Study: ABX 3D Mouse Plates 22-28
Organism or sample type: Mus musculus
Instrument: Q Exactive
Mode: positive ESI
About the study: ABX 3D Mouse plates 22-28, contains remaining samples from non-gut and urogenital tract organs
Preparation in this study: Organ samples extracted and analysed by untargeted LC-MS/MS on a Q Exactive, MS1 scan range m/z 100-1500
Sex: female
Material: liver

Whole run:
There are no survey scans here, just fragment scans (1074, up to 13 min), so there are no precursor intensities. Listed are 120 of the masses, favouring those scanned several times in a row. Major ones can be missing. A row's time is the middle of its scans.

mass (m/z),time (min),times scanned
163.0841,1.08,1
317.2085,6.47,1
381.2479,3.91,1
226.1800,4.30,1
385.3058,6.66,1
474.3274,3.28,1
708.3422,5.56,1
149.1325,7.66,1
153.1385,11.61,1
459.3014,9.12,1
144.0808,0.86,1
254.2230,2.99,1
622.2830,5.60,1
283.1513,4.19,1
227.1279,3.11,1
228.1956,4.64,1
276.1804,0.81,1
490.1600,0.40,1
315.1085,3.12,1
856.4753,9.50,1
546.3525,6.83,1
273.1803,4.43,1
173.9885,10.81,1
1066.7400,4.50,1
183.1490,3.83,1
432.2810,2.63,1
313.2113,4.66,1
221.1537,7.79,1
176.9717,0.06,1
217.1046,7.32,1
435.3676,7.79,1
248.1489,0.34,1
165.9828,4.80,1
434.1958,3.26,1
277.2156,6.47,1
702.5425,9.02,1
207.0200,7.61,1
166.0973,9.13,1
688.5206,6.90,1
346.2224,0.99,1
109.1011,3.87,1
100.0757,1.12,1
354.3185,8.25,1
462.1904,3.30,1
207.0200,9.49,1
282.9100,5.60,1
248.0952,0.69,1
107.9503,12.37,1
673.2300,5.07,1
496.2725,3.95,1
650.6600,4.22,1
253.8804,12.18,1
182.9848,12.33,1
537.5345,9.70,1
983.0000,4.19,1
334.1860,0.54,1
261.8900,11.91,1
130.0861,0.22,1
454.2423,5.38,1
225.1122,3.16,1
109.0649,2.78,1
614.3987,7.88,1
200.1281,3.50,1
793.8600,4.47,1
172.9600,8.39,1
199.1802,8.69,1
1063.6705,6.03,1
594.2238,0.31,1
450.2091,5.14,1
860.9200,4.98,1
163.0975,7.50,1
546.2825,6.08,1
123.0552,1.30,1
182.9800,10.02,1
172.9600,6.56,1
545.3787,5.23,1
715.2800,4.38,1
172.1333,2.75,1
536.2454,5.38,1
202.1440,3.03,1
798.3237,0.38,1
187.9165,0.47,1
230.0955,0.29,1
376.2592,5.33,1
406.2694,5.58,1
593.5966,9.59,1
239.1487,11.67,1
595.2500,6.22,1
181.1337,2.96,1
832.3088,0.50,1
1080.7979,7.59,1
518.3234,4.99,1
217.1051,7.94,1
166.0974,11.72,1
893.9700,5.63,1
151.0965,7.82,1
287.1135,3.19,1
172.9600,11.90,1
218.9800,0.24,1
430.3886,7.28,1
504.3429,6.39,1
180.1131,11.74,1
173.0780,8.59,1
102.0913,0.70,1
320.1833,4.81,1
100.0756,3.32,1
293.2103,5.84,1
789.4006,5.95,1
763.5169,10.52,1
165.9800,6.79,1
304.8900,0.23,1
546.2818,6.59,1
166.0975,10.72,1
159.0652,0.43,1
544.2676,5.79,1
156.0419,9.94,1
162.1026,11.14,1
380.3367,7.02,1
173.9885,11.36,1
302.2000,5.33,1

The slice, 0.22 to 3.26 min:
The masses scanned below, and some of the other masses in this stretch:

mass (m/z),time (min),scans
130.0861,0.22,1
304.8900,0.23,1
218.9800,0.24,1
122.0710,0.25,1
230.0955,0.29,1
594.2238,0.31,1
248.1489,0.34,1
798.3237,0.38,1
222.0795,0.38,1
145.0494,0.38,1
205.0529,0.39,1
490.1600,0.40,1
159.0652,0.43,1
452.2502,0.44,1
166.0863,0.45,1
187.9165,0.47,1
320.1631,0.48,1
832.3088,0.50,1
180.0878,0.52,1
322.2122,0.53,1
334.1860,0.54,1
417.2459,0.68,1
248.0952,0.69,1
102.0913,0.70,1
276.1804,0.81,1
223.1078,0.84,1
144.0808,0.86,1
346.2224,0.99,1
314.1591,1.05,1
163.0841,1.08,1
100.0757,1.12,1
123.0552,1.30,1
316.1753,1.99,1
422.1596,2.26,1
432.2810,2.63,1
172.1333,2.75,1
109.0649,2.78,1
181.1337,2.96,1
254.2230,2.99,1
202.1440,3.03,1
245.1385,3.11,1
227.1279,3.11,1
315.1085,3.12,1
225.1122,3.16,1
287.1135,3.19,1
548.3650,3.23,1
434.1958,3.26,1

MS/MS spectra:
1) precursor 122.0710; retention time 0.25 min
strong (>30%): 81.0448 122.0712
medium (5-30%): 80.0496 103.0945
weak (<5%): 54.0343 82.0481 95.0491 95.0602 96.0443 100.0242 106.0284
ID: Ion formula C6H8N3+; adduct and structure open. Confidence 1.00.
Peaks: 54.0343 C3H4N+ (loss of C3H4N2) | 80.0496 C5H6N+ (loss of CH2N2) | 81.0448 C4H5N2+ (loss of C2H3N) | 122.0712 C6H8N3+ (precursor)

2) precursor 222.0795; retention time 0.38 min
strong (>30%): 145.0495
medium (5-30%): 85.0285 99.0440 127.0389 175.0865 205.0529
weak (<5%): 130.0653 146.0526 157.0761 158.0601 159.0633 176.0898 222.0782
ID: Ion formula C8H16NO4S+; adduct and structure open. Confidence 0.97.
Peaks: 85.0285 C4H5O2+ | 99.0440 C5H7O2+ | 127.0389 C6H7O3+ | 145.0495 C6H9O4+ (loss of C2H7NS) | 205.0529 C8H13O4S+ (loss of NH3) | 222.0782 C8H16NO4S+ (precursor)

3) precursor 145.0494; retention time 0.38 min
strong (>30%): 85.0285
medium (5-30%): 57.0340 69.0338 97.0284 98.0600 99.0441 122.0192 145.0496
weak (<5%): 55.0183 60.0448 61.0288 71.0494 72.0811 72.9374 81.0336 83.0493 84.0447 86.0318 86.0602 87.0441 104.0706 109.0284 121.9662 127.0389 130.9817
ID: Ion formula C6H9O4+; adduct and structure open. Confidence 1.00.
Peaks: 57.0340 C3H5O+ (loss of C3H4O3) | 69.0338 C4H5O+ (loss of C2H4O3) | 85.0285 C4H5O2+ (loss of C2H4O2) | 87.0441 C4H7O2+ (loss of C2H2O2) | 97.0284 C5H5O2+ (loss of CH4O2) | 99.0441 C5H7O2+ (loss of CH2O2) | 145.0496 C6H9O4+ (precursor)

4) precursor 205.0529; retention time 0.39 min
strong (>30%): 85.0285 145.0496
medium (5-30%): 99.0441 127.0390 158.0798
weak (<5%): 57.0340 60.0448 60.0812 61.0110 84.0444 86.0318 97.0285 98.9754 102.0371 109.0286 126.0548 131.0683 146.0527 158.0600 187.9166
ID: Ion formula C8H13O4S+; adduct and structure open. This ion alone may not settle the call. Confidence 0.95.
Peaks: 85.0285 C4H5O2+ | 99.0441 C5H7O2+ | 127.0390 C6H7O3+ (loss of C2H6OS) | 145.0496 C6H9O4+ (loss of C2H4S)

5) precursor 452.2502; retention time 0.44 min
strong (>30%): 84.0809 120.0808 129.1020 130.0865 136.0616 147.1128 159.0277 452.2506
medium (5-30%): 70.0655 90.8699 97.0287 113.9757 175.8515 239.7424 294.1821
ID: Ion C21H34N5O6+, likely [M+H]+ of C21H33N5O6; structure open. Confidence 0.94.
Structure candidates for C21H33N5O6 [M+H]+, most likely first: CC(N)C(=O)NC(CO)C(=O)NC(Cc1ccccc1)C(=O)NC(CCCCN)C(=O)O (in silico), p=0.22 | none of these, p=0.78
Peaks: 70.0655 C4H8N+ | 84.0809 C5H10N+ | 97.0287 C5H5O2+ | 120.0808 C8H10N+ | 129.1020 C6H13N2O+ | 130.0865 C6H12NO2+ | 136.0616 C5H6N5+ | 147.1128 C6H15N2O2+ | 159.0277 C4H5N3O4+• | 294.1821 C15H24N3O3+ | 452.2506 C21H34N5O6+ (precursor)

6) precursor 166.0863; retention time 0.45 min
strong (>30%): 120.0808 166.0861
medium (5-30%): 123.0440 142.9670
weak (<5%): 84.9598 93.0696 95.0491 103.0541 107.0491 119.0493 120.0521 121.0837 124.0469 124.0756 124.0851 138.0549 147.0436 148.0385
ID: Ion C9H12NO2+, likely [M+H]+ of C9H11NO2; structure open. Confidence 0.92.
Structure candidates for C9H8O2 [M+NH4]+, most likely first: Cinnamic acid, O=C(O)C=Cc1ccccc1, p=0.14 | none of these, p=0.86
Peaks: 95.0491 C6H7O+ (loss of C3H5NO) | 103.0541 C8H7+ (loss of CH5NO2) | 107.0491 C7H7O+ (loss of C2H5NO) | 119.0493 C8H7O+ (loss of CH5NO) | 120.0808 C8H10N+ (loss of CH2O2) | 123.0440 C7H7O2+ (loss of C2H5N) | 124.0756 C7H10NO+ (loss of C2H2O) | 166.0861 C9H12NO2+ (precursor)

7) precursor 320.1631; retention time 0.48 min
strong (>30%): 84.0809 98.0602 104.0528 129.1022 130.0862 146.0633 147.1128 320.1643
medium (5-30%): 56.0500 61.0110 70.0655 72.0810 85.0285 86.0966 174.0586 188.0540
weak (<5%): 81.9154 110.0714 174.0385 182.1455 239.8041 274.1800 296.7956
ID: Ion C13H26N3O4S+, likely [M+H]+ of C13H25N3O4S; structure open. Confidence 1.00. Class: Carboxylic acids and derivatives.
Structure candidates for C13H25N3O4S [M+H]+, most likely first: CSCCC(NC(C)=O)C(=O)NC(CCCCN)C(=O)O (in silico), p=0.22 | none of these, p=0.78
Peaks: 56.0500 C3H6N+ | 61.0110 C2H5S+ | 70.0655 C4H8N+ | 72.0810 C4H10N+ | 84.0809 C5H10N+ | 85.0285 C4H5O2+ | 86.0966 C5H12N+ | 98.0602 C5H8NO+ | 104.0528 C4H10NS+ | 129.1022 C6H13N2O+ | 130.0862 C6H12NO2+ | 146.0633 C6H12NOS+ | 147.1128 C6H15N2O2+ | 174.0586 C7H12NO2S+ | 320.1643 C13H26N3O4S+ (precursor)

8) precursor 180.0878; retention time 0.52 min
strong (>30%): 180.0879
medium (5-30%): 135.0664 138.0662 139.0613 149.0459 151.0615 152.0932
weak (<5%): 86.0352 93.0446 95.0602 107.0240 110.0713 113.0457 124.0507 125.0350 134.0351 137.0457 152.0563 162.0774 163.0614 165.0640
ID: Ion formula C7H10N5O+; adduct and structure open. Confidence 0.99.
Peaks: 93.0446 C5H5N2+ (loss of C2H5N3O) | 95.0602 C5H7N2+ (loss of C2H3N3O) | 107.0240 C5H3N2O+ (loss of C2H7N3) | 110.0713 C5H8N3+ (loss of C2H2N2O) | 124.0507 C5H6N3O+ (loss of C2H4N2) | 134.0351 C6H4N3O+ (loss of CH6N2) | 135.0664 C6H7N4+ (loss of CH3NO) | 137.0457 C5H5N4O+ (loss of C2H5N) | 138.0662 C6H8N3O+ (loss of CH2N2) | 139.0613 C5H7N4O+ (loss of C2H3N) | 149.0459 C6H5N4O+ (loss of CH5N) | 151.0615 C6H7N4O+ (loss of CH3N) | 152.0563 C5H6N5O+ (loss of C2H4) | 152.0932 C6H10N5+ (loss of CO) | 162.0774 C7H8N5+ (loss of H2O) | 163.0614 C7H7N4O+ (loss of NH3) | 165.0640 C6H7N5O+• | 180.0879 C7H10N5O+ (precursor)

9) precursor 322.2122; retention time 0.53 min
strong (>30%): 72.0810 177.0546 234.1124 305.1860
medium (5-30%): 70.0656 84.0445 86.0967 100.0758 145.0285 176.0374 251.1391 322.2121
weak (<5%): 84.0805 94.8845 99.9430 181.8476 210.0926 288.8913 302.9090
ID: Ion C17H28N3O3+, likely [M+H]+ of C17H27N3O3; structure open. Confidence 0.98.
Structure candidates for C17H27N3O3 [M+H]+, most likely first: COc1cc(C=CC(=O)NCCCNCCCCN)ccc1O (in silico), p=0.18 | COc1cc(C=CC(=O)NCCCCNCCCN)ccc1O, p=0.16 | none of these, p=0.66
Peaks: 70.0656 C4H8N+ | 72.0810 C4H10N+ | 84.0445 C4H6NO+ | 84.0805 C5H10N+ | 86.0967 C5H12N+ | 100.0758 C5H10NO+ | 145.0285 C9H5O2+ | 177.0546 C10H9O3+ | 234.1124 C13H16NO3+ (loss of C4H12N2) | 251.1391 C13H19N2O3+ (loss of C4H9N) | 305.1860 C17H25N2O3+ (loss of NH3) | 322.2121 C17H28N3O3+ (precursor)

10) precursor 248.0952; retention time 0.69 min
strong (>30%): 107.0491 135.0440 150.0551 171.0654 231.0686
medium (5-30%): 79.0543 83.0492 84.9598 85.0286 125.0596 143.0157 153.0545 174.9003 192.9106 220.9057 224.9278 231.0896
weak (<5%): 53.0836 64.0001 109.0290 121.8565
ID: Ion formula C10H18NO4S+; adduct and structure open. Confidence 0.99.
Peaks: 79.0543 C6H7+ | 83.0492 C5H7O+ | 85.0286 C4H5O2+ | 107.0491 C7H7O+ | 109.0290 C6H5O2+ | 125.0596 C7H9O2+ | 135.0440 C8H7O2+ | 143.0157 C6H7O2S+ | 150.0551 C8H8NO2+ | 153.0545 C8H9O3+ | 171.0654 C8H11O4+ (loss of C2H7NS) | 231.0686 C10H15O4S+ (loss of NH3)

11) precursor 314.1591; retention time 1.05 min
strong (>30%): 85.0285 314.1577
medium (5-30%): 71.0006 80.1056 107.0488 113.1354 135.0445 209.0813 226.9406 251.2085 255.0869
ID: Ion formula C15H24NO6+; adduct and structure open. Confidence 1.00. Class: Fatty Acyls.
Peaks: 85.0285 C4H5O2+ | 107.0488 C7H7O+ | 135.0445 C8H7O2+ | 209.0813 C11H13O4+ | 255.0869 C12H15O6+ (loss of C3H9N) | 314.1577 C15H24NO6+ (precursor)

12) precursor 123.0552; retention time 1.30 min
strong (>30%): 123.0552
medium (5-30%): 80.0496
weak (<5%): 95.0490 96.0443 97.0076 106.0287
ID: Ion C6H7N2O+, likely [M+H]+ of C6H6N2O; structure open. Confidence 0.98.
Peaks: 80.0496 C5H6N+ (loss of HNCO) | 96.0443 C5H6NO+ (loss of HCN) | 106.0287 C6H4NO+ (loss of NH3) | 123.0552 C6H7N2O+ (precursor)

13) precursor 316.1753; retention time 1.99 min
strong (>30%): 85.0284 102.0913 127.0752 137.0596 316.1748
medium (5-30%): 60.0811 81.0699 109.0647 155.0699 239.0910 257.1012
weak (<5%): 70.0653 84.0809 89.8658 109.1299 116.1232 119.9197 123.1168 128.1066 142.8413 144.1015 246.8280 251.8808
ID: acylcarnitine; CAR 8:2;O2; C15H25NO6; [M+H]+.
Peaks: 60.0811 C3H10N+ | 81.0699 C6H9+ | 85.0284 C4H5O2+ | 102.0913 C5H12NO+ | 109.0647 C7H9O+ | 123.1168 C9H15+ | 127.0752 C7H11O2+ | 137.0596 C8H9O2+ | 155.0699 C8H11O3+ | 239.0910 C12H15O5+ | 257.1012 C12H17O6+ (loss of C3H9N) | 316.1748 C15H26NO6+ (precursor)

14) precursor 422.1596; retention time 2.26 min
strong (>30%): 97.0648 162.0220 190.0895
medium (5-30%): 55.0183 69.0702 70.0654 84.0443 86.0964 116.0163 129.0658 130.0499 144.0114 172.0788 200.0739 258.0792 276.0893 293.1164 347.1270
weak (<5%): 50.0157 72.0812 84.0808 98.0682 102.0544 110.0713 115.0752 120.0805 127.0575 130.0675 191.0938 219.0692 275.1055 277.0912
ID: Ion C16H28N3O8S+, likely [M+H]+ of C16H27N3O8S; structure open. Confidence 0.93. Class: Carboxylic acids and derivatives.
Structure candidates for C16H27N3O8S [M+H]+, most likely first: CCCC(CC(=O)O)SCC(NC(=O)CCC(N)C(=O)O)C(=O)NCC(=O)O (in silico), p=0.11 | CCC(O)C(CC=O)SCC(NC(=O)CCC(N)C(=O)O)C(=O)NCC(=O)O (in silico), p=0.03 | none of these, p=0.86
Peaks: 55.0183 C3H3O+ | 69.0702 C5H9+ | 70.0654 C4H8N+ | 84.0443 C4H6NO+ | 86.0964 C5H12N+ | 97.0648 C6H9O+ | 115.0752 C6H11O2+ | 116.0163 C4H6NOS+ | 129.0658 C5H9N2O2+ | 130.0499 C5H8NO3+ | 144.0114 C5H6NO2S+ | 162.0220 C5H8NO3S+ | 172.0788 C8H14NOS+ | 190.0895 C8H16NO2S+ | 200.0739 C9H14NO2S+ | 258.0792 C11H16NO4S+ | 275.1055 C11H19N2O4S+ | 276.0893 C11H18NO5S+ | 293.1164 C11H21N2O5S+ | 347.1270 C14H23N2O6S+ (loss of C2H5NO2)

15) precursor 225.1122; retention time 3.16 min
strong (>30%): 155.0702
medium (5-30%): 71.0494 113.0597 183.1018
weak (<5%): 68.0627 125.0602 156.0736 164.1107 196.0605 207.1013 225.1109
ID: Ion C12H17O4+, likely [M+H]+ of C12H16O4; structure open. Confidence 0.98.
Structure candidates for C12H16O4 [M+H]+, most likely first: 4-butanoyl-2,2-dimethylcyclohexane-1,3,5-trione, CCCC(=O)C1C(=O)CC(=O)C(C)(C)C1=O, p=0.36 | 3-butanoyl-6-propylpyran-2,4-dione, CCCC(=O)C1C(=O)C=C(CCC)OC1=O, p=0.23 | 2-acetyl-2-(3-oxobutyl)cyclohexane-1,3-dione, CC(=O)CCC1(C(C)=O)C(=O)CCCC1=O, p=0.08 | none of these, p=0.33
Peaks: 71.0494 C4H7O+ | 113.0597 C6H9O2+ | 155.0702 C8H11O3+ (loss of C4H6O) | 183.1018 C10H15O3+ (loss of C2H2O) | 207.1013 C12H15O3+ (loss of H2O) | 225.1109 C12H17O4+ (precursor)

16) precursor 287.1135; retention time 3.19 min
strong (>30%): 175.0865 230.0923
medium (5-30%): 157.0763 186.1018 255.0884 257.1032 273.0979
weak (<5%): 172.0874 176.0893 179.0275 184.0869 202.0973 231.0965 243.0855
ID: Ion C14H15N4O3+, likely [M+H]+ of C14H14N4O3; structure open. Confidence 0.96. Class: Pteridines and derivatives.
Structure candidates for C14H14N4O3 [M+H]+, most likely first: 10-(methoxymethyl)-7,8-dimethylbenzo[g]pteridine-2,4-dione, COCn1c2nc(=O)[nH]c(=O)c-2nc2cc(C)c(C)cc21, p=0.32 | 10-(2-hydroxyethyl)-7,8-dimethylbenzo[g]pteridine-2,4-dione, Cc1cc2nc3c(=O)[nH]c(=O)nc-3n(CCO)c2cc1C, p=0.08 | COCn1c(=O)nc(O)c2nc3cc(C)c(C)cc3nc21 (in silico), p=0.04 | Cc1cc2c(cc1C)[n+]([O-])c1c(=O)n(C)c(=O)nc-1n2C, p=0.03 | none of these, p=0.53
Peaks: 157.0763 C10H9N2+ | 175.0865 C10H11N2O+ | 186.1018 C11H12N3+ | 230.0923 C12H12N3O2+ (loss of C2H3NO) | 255.0884 C13H11N4O2+ (loss of CH4O) | 257.1032 C13H13N4O2+ (loss of CH2O) | 273.0979 C13H13N4O3+ (loss of CH2)

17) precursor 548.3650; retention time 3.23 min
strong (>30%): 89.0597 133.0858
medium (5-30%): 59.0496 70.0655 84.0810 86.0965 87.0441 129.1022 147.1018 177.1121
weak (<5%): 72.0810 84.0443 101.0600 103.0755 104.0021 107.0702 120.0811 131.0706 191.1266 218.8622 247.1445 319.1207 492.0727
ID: Ion C24H54NO12+, likely [M+NH4]+ of C24H50O12; structure open. Confidence 0.90. Class: Organooxygen compounds.
Structure candidates for C24H50O12 [M+NH4]+, most likely first: CCOCCOCCOCCOCCOCCOCCOCCOCCOCCOCCOCCO (in silico), p=0.13 | none of these, p=0.87
Peaks: 59.0496 C3H7O+ | 87.0441 C4H7O2+ | 89.0597 C4H9O2+ | 103.0755 C5H11O2+ | 133.0858 C6H13O3+ | 147.1018 C7H15O3+ | 177.1121 C8H17O4+

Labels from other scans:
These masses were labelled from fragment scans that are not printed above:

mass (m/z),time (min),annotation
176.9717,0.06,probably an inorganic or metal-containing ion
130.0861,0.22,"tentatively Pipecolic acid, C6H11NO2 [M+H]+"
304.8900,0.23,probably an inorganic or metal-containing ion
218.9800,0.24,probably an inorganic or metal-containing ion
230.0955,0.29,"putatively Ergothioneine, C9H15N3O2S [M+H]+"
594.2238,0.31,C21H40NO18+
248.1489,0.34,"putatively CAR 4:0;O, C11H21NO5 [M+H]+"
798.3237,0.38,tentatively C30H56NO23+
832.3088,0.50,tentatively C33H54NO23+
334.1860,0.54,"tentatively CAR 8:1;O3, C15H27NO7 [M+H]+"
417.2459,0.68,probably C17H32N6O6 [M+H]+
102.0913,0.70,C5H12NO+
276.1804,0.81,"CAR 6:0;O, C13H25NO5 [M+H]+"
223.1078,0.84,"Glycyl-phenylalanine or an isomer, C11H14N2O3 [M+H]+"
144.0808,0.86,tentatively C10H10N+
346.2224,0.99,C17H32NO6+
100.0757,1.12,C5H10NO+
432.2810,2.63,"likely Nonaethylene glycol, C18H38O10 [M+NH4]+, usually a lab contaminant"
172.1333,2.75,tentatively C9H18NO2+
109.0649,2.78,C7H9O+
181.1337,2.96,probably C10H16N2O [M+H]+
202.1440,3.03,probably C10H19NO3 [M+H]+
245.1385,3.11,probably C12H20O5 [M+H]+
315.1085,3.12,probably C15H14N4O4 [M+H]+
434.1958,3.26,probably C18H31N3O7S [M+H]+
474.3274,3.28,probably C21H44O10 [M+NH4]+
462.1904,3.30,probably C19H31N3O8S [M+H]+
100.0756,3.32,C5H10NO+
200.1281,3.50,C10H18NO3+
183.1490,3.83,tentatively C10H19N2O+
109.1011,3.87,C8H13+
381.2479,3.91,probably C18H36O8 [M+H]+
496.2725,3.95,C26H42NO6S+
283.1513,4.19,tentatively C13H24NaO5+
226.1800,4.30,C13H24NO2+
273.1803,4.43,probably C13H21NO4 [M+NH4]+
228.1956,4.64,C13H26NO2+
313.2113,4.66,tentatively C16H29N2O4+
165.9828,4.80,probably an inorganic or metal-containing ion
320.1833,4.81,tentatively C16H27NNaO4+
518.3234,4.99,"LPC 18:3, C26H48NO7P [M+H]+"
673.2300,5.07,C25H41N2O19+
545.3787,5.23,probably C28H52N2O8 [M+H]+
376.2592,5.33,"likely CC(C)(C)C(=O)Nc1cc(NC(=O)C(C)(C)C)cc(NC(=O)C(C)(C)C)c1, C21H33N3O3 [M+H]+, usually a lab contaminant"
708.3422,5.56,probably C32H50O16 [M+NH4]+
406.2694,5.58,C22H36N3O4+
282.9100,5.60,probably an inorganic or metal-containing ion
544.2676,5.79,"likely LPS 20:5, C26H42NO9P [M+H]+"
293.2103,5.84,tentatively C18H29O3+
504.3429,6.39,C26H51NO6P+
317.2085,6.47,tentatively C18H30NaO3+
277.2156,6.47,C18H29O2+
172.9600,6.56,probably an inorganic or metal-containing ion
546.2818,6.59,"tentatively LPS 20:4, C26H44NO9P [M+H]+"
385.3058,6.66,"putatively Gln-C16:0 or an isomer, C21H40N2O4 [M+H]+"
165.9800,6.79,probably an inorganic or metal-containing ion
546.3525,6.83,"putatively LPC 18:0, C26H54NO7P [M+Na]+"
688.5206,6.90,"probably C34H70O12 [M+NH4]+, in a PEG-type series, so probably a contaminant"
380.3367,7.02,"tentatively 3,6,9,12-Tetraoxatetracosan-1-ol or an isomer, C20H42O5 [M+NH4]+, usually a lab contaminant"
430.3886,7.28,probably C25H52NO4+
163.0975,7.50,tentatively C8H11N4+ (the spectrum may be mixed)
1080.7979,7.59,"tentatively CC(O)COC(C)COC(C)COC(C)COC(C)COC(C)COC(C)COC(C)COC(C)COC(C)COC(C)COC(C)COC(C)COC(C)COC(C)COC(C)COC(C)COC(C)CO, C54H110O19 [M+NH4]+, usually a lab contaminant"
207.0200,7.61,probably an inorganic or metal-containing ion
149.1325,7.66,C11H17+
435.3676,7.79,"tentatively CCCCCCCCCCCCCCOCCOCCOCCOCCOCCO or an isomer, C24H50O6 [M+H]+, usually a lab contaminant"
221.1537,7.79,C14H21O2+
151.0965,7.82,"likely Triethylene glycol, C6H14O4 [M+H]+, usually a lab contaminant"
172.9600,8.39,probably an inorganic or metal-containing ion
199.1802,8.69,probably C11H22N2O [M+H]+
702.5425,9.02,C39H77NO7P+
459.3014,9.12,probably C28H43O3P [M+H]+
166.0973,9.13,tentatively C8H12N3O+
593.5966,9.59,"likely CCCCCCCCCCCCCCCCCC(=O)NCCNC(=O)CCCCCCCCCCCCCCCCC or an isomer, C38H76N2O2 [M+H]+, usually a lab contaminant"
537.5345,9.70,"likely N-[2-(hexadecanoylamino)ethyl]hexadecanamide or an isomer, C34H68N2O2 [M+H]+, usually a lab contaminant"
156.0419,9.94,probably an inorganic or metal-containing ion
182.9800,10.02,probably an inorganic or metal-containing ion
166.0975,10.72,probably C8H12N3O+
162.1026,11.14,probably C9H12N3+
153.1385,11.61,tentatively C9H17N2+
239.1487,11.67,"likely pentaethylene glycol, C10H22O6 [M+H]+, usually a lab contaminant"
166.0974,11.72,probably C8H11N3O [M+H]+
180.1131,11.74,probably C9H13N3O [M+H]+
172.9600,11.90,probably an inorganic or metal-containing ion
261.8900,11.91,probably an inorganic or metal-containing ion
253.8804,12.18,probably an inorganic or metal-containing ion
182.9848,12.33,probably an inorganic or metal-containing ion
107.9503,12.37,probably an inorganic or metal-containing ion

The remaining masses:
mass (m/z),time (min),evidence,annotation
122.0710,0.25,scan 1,C6H8N3+
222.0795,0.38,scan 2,C8H16NO4S+
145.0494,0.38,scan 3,C6H9O4+
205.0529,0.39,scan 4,probably C8H13O4S+
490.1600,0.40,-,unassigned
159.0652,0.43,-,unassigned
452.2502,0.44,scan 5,probably C21H33N5O6 [M+H]+
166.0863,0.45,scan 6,probably C9H11NO2 [M+H]+
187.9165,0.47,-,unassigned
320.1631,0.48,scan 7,probably C13H25N3O4S [M+H]+
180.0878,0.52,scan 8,C7H10N5O+
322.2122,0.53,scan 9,probably C17H27N3O3 [M+H]+
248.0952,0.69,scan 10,C10H18NO4S+
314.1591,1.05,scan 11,C15H24NO6+
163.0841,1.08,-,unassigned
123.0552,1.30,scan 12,probably C6H6N2O [M+H]+
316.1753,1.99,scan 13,"CAR 8:2;O2, C15H25NO6 [M+H]+"
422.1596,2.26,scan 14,probably C16H27N3O8S [M+H]+
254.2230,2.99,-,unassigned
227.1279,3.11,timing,probably [M+H-H2O]+ of the molecule that gives 245.1385 (C12H20O5)
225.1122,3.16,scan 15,probably C12H16O4 [M+H]+
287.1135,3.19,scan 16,probably C14H14N4O3 [M+H]+
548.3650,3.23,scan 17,probably C24H50O12 [M+NH4]+
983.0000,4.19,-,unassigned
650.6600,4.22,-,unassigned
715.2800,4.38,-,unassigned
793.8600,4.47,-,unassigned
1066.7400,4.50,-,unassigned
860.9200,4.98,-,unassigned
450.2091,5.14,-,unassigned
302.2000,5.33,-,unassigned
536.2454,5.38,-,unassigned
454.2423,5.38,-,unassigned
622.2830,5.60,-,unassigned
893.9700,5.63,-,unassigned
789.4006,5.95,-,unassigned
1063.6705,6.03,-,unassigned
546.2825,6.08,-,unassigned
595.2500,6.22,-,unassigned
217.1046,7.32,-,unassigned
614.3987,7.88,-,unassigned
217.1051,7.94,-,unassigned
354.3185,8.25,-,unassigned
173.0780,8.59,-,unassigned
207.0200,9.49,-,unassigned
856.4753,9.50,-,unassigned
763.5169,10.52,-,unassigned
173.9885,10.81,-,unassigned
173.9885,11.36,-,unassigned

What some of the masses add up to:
- At 3.11 min, 2 masses probably come from one molecule, C12H20O5: 245.1385 [M+H]+ and 227.1279 [M+H-H2O]+.